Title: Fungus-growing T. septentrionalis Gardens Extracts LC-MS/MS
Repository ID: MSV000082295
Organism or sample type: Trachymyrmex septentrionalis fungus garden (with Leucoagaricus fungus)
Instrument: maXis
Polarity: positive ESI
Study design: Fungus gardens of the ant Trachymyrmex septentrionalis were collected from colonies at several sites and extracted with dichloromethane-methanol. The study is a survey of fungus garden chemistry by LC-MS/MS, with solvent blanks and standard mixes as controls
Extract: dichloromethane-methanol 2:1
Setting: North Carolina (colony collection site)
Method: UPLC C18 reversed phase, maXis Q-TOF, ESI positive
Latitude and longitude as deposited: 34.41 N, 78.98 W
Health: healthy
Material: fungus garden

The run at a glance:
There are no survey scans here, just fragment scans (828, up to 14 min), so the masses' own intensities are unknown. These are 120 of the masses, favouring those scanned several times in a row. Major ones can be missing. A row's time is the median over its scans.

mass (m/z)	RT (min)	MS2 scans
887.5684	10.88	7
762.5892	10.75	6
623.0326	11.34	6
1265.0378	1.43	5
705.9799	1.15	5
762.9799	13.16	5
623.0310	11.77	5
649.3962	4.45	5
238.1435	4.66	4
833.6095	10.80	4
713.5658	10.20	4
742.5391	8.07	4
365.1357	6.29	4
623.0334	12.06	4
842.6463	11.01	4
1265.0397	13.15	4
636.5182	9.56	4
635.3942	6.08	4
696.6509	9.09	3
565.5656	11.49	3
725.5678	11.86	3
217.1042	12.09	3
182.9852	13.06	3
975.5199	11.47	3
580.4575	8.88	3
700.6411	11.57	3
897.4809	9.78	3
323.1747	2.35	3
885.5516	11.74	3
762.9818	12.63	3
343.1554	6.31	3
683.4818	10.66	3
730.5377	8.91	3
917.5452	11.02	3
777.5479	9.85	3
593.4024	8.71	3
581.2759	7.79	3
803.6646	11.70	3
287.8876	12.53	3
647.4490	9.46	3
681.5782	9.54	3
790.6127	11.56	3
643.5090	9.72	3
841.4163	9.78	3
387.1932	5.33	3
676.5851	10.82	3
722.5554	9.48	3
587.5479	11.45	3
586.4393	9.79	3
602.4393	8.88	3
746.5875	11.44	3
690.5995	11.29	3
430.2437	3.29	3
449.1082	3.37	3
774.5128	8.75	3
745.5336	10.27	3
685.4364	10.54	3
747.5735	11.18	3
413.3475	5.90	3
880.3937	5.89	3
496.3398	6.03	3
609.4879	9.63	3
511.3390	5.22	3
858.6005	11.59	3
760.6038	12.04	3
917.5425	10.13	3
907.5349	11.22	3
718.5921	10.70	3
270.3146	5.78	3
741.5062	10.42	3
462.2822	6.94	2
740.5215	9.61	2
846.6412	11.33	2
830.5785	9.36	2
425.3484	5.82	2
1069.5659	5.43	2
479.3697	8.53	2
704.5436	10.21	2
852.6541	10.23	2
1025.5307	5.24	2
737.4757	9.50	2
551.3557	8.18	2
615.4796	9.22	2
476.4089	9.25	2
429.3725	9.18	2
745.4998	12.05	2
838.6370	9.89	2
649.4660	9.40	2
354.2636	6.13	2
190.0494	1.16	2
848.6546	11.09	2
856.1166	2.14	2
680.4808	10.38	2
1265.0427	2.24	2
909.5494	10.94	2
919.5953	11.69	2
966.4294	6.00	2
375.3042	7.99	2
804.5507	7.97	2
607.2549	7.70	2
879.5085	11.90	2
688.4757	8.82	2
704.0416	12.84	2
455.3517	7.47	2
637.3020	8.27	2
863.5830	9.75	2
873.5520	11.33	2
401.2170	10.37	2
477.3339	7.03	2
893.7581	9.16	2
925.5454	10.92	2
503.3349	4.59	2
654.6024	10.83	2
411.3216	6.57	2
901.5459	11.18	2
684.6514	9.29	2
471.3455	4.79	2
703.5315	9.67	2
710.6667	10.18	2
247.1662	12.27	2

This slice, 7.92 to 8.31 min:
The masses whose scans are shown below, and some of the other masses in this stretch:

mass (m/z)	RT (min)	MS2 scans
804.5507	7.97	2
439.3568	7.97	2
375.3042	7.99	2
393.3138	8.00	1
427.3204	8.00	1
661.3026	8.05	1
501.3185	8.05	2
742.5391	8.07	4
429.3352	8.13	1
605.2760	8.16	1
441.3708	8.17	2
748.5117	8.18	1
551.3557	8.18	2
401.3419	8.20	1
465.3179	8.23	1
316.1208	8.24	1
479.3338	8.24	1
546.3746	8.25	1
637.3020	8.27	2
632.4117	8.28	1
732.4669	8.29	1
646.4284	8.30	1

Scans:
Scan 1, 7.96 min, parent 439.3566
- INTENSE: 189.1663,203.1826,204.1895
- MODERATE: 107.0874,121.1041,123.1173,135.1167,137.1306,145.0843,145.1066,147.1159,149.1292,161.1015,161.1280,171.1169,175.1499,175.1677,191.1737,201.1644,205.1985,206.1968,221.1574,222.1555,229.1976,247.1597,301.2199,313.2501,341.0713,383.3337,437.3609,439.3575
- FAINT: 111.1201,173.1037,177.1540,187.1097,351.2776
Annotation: Composition C30H47O2+; not identified further. Some main peaks are unassigned, so the spectrum may be mixed.

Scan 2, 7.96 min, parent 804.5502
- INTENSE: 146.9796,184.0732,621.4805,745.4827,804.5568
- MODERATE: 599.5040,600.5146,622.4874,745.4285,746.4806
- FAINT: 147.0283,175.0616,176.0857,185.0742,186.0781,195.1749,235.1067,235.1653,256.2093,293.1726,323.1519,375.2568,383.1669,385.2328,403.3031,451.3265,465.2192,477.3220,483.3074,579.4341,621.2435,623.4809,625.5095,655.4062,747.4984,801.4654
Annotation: Likely the lipid PC 38:7 (C46H78NO8P, [M+H]+).
Peaks:
  804.5568 = C46H79NO8P+ (precursor)
  747.4984 = C43H72O8P+
  746.4806 = C42H69NO8P+
  745.4827 = C43H70O8P+
  599.5040 = C39H67O4+
  385.2328 = C17H38O7P+
  195.1749 = C13H23O+
  184.0732 = C5H15NO4P+
  175.0616 = C7H11O5+
  147.0283 = C5H7O5+

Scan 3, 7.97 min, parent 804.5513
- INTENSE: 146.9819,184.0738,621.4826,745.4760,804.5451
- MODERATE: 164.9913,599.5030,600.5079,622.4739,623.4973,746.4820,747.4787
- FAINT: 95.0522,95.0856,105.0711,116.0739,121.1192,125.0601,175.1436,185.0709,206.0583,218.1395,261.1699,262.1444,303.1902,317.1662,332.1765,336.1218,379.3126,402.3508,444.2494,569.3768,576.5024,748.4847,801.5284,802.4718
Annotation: Precursor loses C3H9N to 745.4760. By mass alone: 105.0711 C8H9+, 95.0856 C7H11+. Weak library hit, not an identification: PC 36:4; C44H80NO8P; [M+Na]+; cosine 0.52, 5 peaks.

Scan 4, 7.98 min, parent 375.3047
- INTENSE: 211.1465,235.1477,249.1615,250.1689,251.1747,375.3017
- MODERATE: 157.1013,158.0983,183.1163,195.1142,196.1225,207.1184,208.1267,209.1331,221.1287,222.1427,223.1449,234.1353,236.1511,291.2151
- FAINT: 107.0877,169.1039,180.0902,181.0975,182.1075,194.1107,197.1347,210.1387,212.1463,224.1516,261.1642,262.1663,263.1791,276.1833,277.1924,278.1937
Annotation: Tentative composition C28H39+. This scan alone may not settle the call.

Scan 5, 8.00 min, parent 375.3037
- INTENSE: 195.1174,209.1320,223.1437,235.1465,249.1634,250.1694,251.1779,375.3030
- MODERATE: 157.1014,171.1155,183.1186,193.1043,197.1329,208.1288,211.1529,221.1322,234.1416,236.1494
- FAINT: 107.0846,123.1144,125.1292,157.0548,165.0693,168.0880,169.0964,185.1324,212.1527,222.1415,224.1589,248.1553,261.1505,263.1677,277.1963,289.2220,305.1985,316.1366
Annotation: Tentative composition C28H39+. This scan alone may not settle the call.
Peaks:
  375.3030 = C28H39+ (precursor)
  277.1963 = C21H25+
  251.1779 = C19H23+
  249.1634 = C19H21+
  235.1465 = C18H19+
  234.1416 = C18H18+•
  221.1322 = C17H17+
  209.1320 = C16H17+
  197.1329 = C15H17+
  195.1174 = C15H15+
  185.1324 = C14H17+
  165.0693 = C13H9+
  157.1014 = C12H13+
  107.0846 = C8H11+

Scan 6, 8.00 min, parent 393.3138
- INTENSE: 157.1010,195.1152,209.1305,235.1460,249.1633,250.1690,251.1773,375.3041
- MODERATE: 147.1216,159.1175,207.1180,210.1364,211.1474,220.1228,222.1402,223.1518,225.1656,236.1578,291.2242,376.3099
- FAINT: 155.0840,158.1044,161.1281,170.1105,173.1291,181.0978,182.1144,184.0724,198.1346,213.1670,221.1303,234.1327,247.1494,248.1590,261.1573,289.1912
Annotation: Tentative composition C28H41O+.

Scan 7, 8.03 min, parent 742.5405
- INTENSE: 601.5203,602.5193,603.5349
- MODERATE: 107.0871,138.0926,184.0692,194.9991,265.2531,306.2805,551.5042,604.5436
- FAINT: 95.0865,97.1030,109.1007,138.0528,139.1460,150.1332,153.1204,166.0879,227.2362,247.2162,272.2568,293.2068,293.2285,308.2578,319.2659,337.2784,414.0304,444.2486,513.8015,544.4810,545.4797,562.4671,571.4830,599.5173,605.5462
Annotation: Tentative composition C41H77NO8P+. Likely class: Glycerophospholipids.
Peaks:
  603.5349 = C39H71O4+
  601.5203 = C39H69O4+
  599.5173 = C36H72O4P+
  571.4830 = C34H68O4P+
  551.5042 = C35H67O4+
  444.2486 = C22H39NO6P+
  319.2659 = C21H35O2+
  308.2578 = C19H34NO2+
  306.2805 = C20H36NO+
  293.2285 = C22H29+
  272.2568 = C16H34NO2+
  265.2531 = C18H33O+
  227.2362 = C15H31O+
  138.0926 = C8H12NO+
  109.1007 = C8H13+
  95.0865 = C7H11+

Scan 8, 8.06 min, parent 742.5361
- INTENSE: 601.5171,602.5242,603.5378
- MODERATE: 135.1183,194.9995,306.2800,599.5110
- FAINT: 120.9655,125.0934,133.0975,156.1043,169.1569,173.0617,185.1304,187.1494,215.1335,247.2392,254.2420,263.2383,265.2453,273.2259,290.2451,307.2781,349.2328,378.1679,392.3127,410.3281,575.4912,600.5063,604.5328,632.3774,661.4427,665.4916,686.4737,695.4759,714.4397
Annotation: phosphatidylethanolamine; PE 36:3; C41H76NO8P; [M+H]+. Sum composition; the individual chains are not resolved.
Peaks:
  686.4737 = C37H69NO8P+
  665.4916 = C39H70O6P+
  604.5328 = C38H70NO4+
  603.5378 = C39H71O4+
  602.5242 = C35H73NO4P+
  601.5171 = C39H69O4+
  410.3281 = C24H44NO4+
  306.2800 = C20H36NO+
  263.2383 = C18H31O+
  187.1494 = C14H19+

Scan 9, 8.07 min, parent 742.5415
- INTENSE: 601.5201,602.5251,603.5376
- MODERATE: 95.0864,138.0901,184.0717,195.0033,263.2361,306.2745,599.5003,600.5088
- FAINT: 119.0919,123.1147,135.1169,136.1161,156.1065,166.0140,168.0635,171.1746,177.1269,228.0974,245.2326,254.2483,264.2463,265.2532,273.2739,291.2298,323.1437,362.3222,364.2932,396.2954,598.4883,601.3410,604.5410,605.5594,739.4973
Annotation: Tentative composition C41H77NO8P+. Likely class: Glycerophospholipids.
Peaks:
  603.5376 = C39H71O4+
  601.5201 = C39H69O4+
  600.5088 = C35H71NO4P+
  291.2298 = C19H31O2+
  265.2532 = C18H33O+
  263.2361 = C18H31O+
  254.2483 = C16H32NO+
  177.1269 = C12H17O+
  171.1746 = C11H23O+
  166.0140 = C7H4NO4+
  135.1169 = C10H15+
  95.0864 = C7H11+

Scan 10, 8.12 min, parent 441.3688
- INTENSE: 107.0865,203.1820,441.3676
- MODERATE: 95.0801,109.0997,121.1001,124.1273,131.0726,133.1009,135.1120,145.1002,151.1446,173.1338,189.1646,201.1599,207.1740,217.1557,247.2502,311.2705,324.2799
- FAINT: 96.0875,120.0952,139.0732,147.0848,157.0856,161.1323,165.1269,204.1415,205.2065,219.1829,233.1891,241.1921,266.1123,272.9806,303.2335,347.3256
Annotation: By mass alone: 173.1338 C13H17+, 161.1323 C12H17+, 135.1120 C5H15N2O2+, 133.1009 C10H13+, 107.0865 C8H11+.

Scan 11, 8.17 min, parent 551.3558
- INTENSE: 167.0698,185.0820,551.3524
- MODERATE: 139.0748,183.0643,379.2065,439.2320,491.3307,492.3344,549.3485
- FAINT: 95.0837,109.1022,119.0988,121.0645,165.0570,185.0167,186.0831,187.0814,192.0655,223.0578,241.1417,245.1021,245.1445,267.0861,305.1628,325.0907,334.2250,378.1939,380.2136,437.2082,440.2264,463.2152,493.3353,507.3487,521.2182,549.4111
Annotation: Likely formula C29H52O8 ([M+Na]+, ion C29H52NaO8+).
Peaks:
  551.3524 = C29H52NaO8+ (precursor)
  439.2320 = C21H36NaO8+
  379.2065 = C19H32NaO6+
  325.0907 = C13H18NaO8+
  245.1021 = C11H17O6+
  241.1417 = C11H22NaO4+
  223.0578 = C9H12NaO5+
  185.0820 = C9H13O4+
  167.0698 = C9H11O3+
  139.0748 = C8H11O2+
  121.0645 = C8H9O+
  109.1022 = C8H13+

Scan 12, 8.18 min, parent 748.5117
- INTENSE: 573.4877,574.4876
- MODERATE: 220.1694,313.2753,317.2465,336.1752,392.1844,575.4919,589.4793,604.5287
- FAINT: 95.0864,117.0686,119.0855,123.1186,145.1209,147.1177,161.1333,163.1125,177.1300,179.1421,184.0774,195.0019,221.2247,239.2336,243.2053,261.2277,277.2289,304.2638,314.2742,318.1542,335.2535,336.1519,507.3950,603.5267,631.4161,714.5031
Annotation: Likely formula C39H74NO10P ([M+H]+, ion C39H75NO10P+).
Peaks:
  631.4161 = C37H60O6P+
  604.5287 = C38H70NO4+
  573.4877 = C37H65O4+
  507.3950 = C31H56O3P+
  318.1542 = C14H24NO7+
  317.2465 = C21H33O2+
  313.2753 = C19H37O3+
  304.2638 = C20H34NO+
  220.1694 = C14H22NO+
  179.1421 = C12H19O+
  163.1125 = C11H15O+
  161.1333 = C12H17+
  147.1177 = C11H15+
  119.0855 = C9H11+
  95.0864 = C7H11+

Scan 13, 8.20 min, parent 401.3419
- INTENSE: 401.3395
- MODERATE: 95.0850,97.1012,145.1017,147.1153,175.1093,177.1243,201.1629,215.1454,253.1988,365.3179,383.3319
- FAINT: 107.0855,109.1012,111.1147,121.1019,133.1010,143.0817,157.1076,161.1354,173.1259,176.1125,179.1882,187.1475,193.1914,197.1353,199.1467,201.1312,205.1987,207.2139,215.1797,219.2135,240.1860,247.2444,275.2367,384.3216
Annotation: Composition C27H45O2+; not identified further.

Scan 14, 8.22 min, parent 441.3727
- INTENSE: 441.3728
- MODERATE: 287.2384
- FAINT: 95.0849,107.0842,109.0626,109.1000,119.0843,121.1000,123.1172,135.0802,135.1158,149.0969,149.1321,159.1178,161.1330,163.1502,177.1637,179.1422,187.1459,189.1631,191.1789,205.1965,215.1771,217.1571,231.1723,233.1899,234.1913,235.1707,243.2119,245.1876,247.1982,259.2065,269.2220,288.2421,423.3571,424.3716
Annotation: [M+H]+ of C30H48O2, probably 11-oxo-alpha-amyrin, CC1CCC2(C)CCC3(C)C(=CC(=O)C4C5(C)CCC(O)C(C)(C)C5CCC43C)C2C1C. Likely class: Prenol lipids.
Peaks:
  441.3728 = C30H49O2+ (precursor)
  424.3716 = C30H48O+•
  287.2384 = C20H31O+
  259.2065 = C18H27O+
  243.2119 = C18H27+
  235.1707 = C15H23O2+
  233.1899 = C16H25O+
  217.1571 = C15H21O+
  205.1965 = C15H25+
  191.1789 = C14H23+
  189.1631 = C14H21+
  179.1422 = C12H19O+
  177.1637 = C13H21+
  161.1330 = C12H17+
  159.1178 = C12H15+
  149.1321 = C11H17+
  149.0969 = C10H13O+
  135.1158 = C10H15+
  135.0802 = C9H11O+
  123.1172 = C9H15+
  121.1000 = C9H13+
  109.1000 = C8H13+
  95.0849 = C7H11+
Candidates for C30H48O2 [M+H]+, with the chance of each:
  11-oxo-alpha-amyrin, CC1CCC2(C)CCC3(C)C(=CC(=O)C4C5(C)CCC(O)C(C)(C)C5CCC43C)C2C1C, p=0.71
  11-oxo-beta-amyrin, CC1(C)CCC2(C)CCC3(C)C(=CC(=O)C4C5(C)CCC(O)C(C)(C)C5CCC43C)C2C1, p=0.16
  not listed, p=0.13

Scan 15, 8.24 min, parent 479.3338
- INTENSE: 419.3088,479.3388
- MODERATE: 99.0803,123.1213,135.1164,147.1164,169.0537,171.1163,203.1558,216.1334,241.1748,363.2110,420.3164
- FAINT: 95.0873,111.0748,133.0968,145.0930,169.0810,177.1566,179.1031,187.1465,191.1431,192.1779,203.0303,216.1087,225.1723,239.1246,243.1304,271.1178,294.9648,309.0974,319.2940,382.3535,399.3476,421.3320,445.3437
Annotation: Tentative composition C26H48NaO6+.

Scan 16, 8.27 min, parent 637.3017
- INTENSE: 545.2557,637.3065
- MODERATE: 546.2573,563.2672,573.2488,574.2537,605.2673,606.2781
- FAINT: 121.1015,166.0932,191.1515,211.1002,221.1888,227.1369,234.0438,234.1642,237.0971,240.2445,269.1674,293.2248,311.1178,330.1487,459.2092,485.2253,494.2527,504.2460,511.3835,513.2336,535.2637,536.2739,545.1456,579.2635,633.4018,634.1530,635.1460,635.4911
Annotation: Tentative composition C37H41N4O6+. Likely class: Tetrapyrroles and derivatives.
Peaks:
  637.3065 = C37H41N4O6+ (precursor)
  579.2635 = C34H35N4O5+
  573.2488 = C35H33N4O4+
  563.2672 = C34H35N4O4+
  545.2557 = C34H33N4O3+
  535.2637 = C34H35N2O4+
  494.2527 = C29H36NO6+
  485.2253 = C33H29N2O2+
  330.1487 = C22H20NO2+
  311.1178 = C21H15N2O+
  237.0971 = C10H13N4O3+
  227.1369 = C6H19N4O5+
  121.1015 = C9H13+
Candidates for C37H40N4O6 [M+H]+, with the chance of each:
  C=Cc1c(C)c2cc3[nH]c(cc4nc(c(CC(=O)OC)c5nc(cc1[nH]2)C(C)=C5C(=O)OC)C(CCC(=O)OC)C4C)c(C)c3C=C, p=0.20
  C=Cc1c(C)c2cc3nc(c(CC(=O)OC)c4nc(cc5[nH]c(cc1[nH]2)c(C)c5CC)C(C)=C4C(=O)OC)C(=CCC(=O)OC)C3C, p=0.18
  C=Cc1c2[nH]c(c1C)C=C1NC(=C3c4[nH]c(c(C)c4C(=O)C3C(=O)OC)C=c3[nH]c(c(C=O)c3CC)=C2)C(CCC(=O)OCC)C1C, p=0.09
  not listed, p=0.53

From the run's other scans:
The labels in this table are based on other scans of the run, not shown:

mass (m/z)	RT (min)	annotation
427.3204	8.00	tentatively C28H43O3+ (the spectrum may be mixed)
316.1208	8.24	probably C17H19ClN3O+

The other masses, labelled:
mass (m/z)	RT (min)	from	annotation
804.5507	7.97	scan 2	likely PC 38:7, C46H78NO8P [M+H]+
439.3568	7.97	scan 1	probably C30H47O2+ (the spectrum may be mixed)
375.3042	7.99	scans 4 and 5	tentatively C28H39+
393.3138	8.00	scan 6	tentatively C28H41O+
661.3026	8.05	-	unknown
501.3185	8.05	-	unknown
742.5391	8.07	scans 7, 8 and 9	PE 36:3, C41H76NO8P [M+H]+
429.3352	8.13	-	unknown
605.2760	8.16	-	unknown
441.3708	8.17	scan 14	likely 11-oxo-alpha-amyrin, C30H48O2 [M+H]+
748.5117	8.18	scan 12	probably C39H74NO10P [M+H]+
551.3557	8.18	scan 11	probably C29H52O8 [M+Na]+
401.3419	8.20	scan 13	probably C27H45O2+
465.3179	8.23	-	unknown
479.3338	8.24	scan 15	tentatively C26H48NaO6+
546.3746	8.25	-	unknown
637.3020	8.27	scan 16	tentatively C37H41N4O6+
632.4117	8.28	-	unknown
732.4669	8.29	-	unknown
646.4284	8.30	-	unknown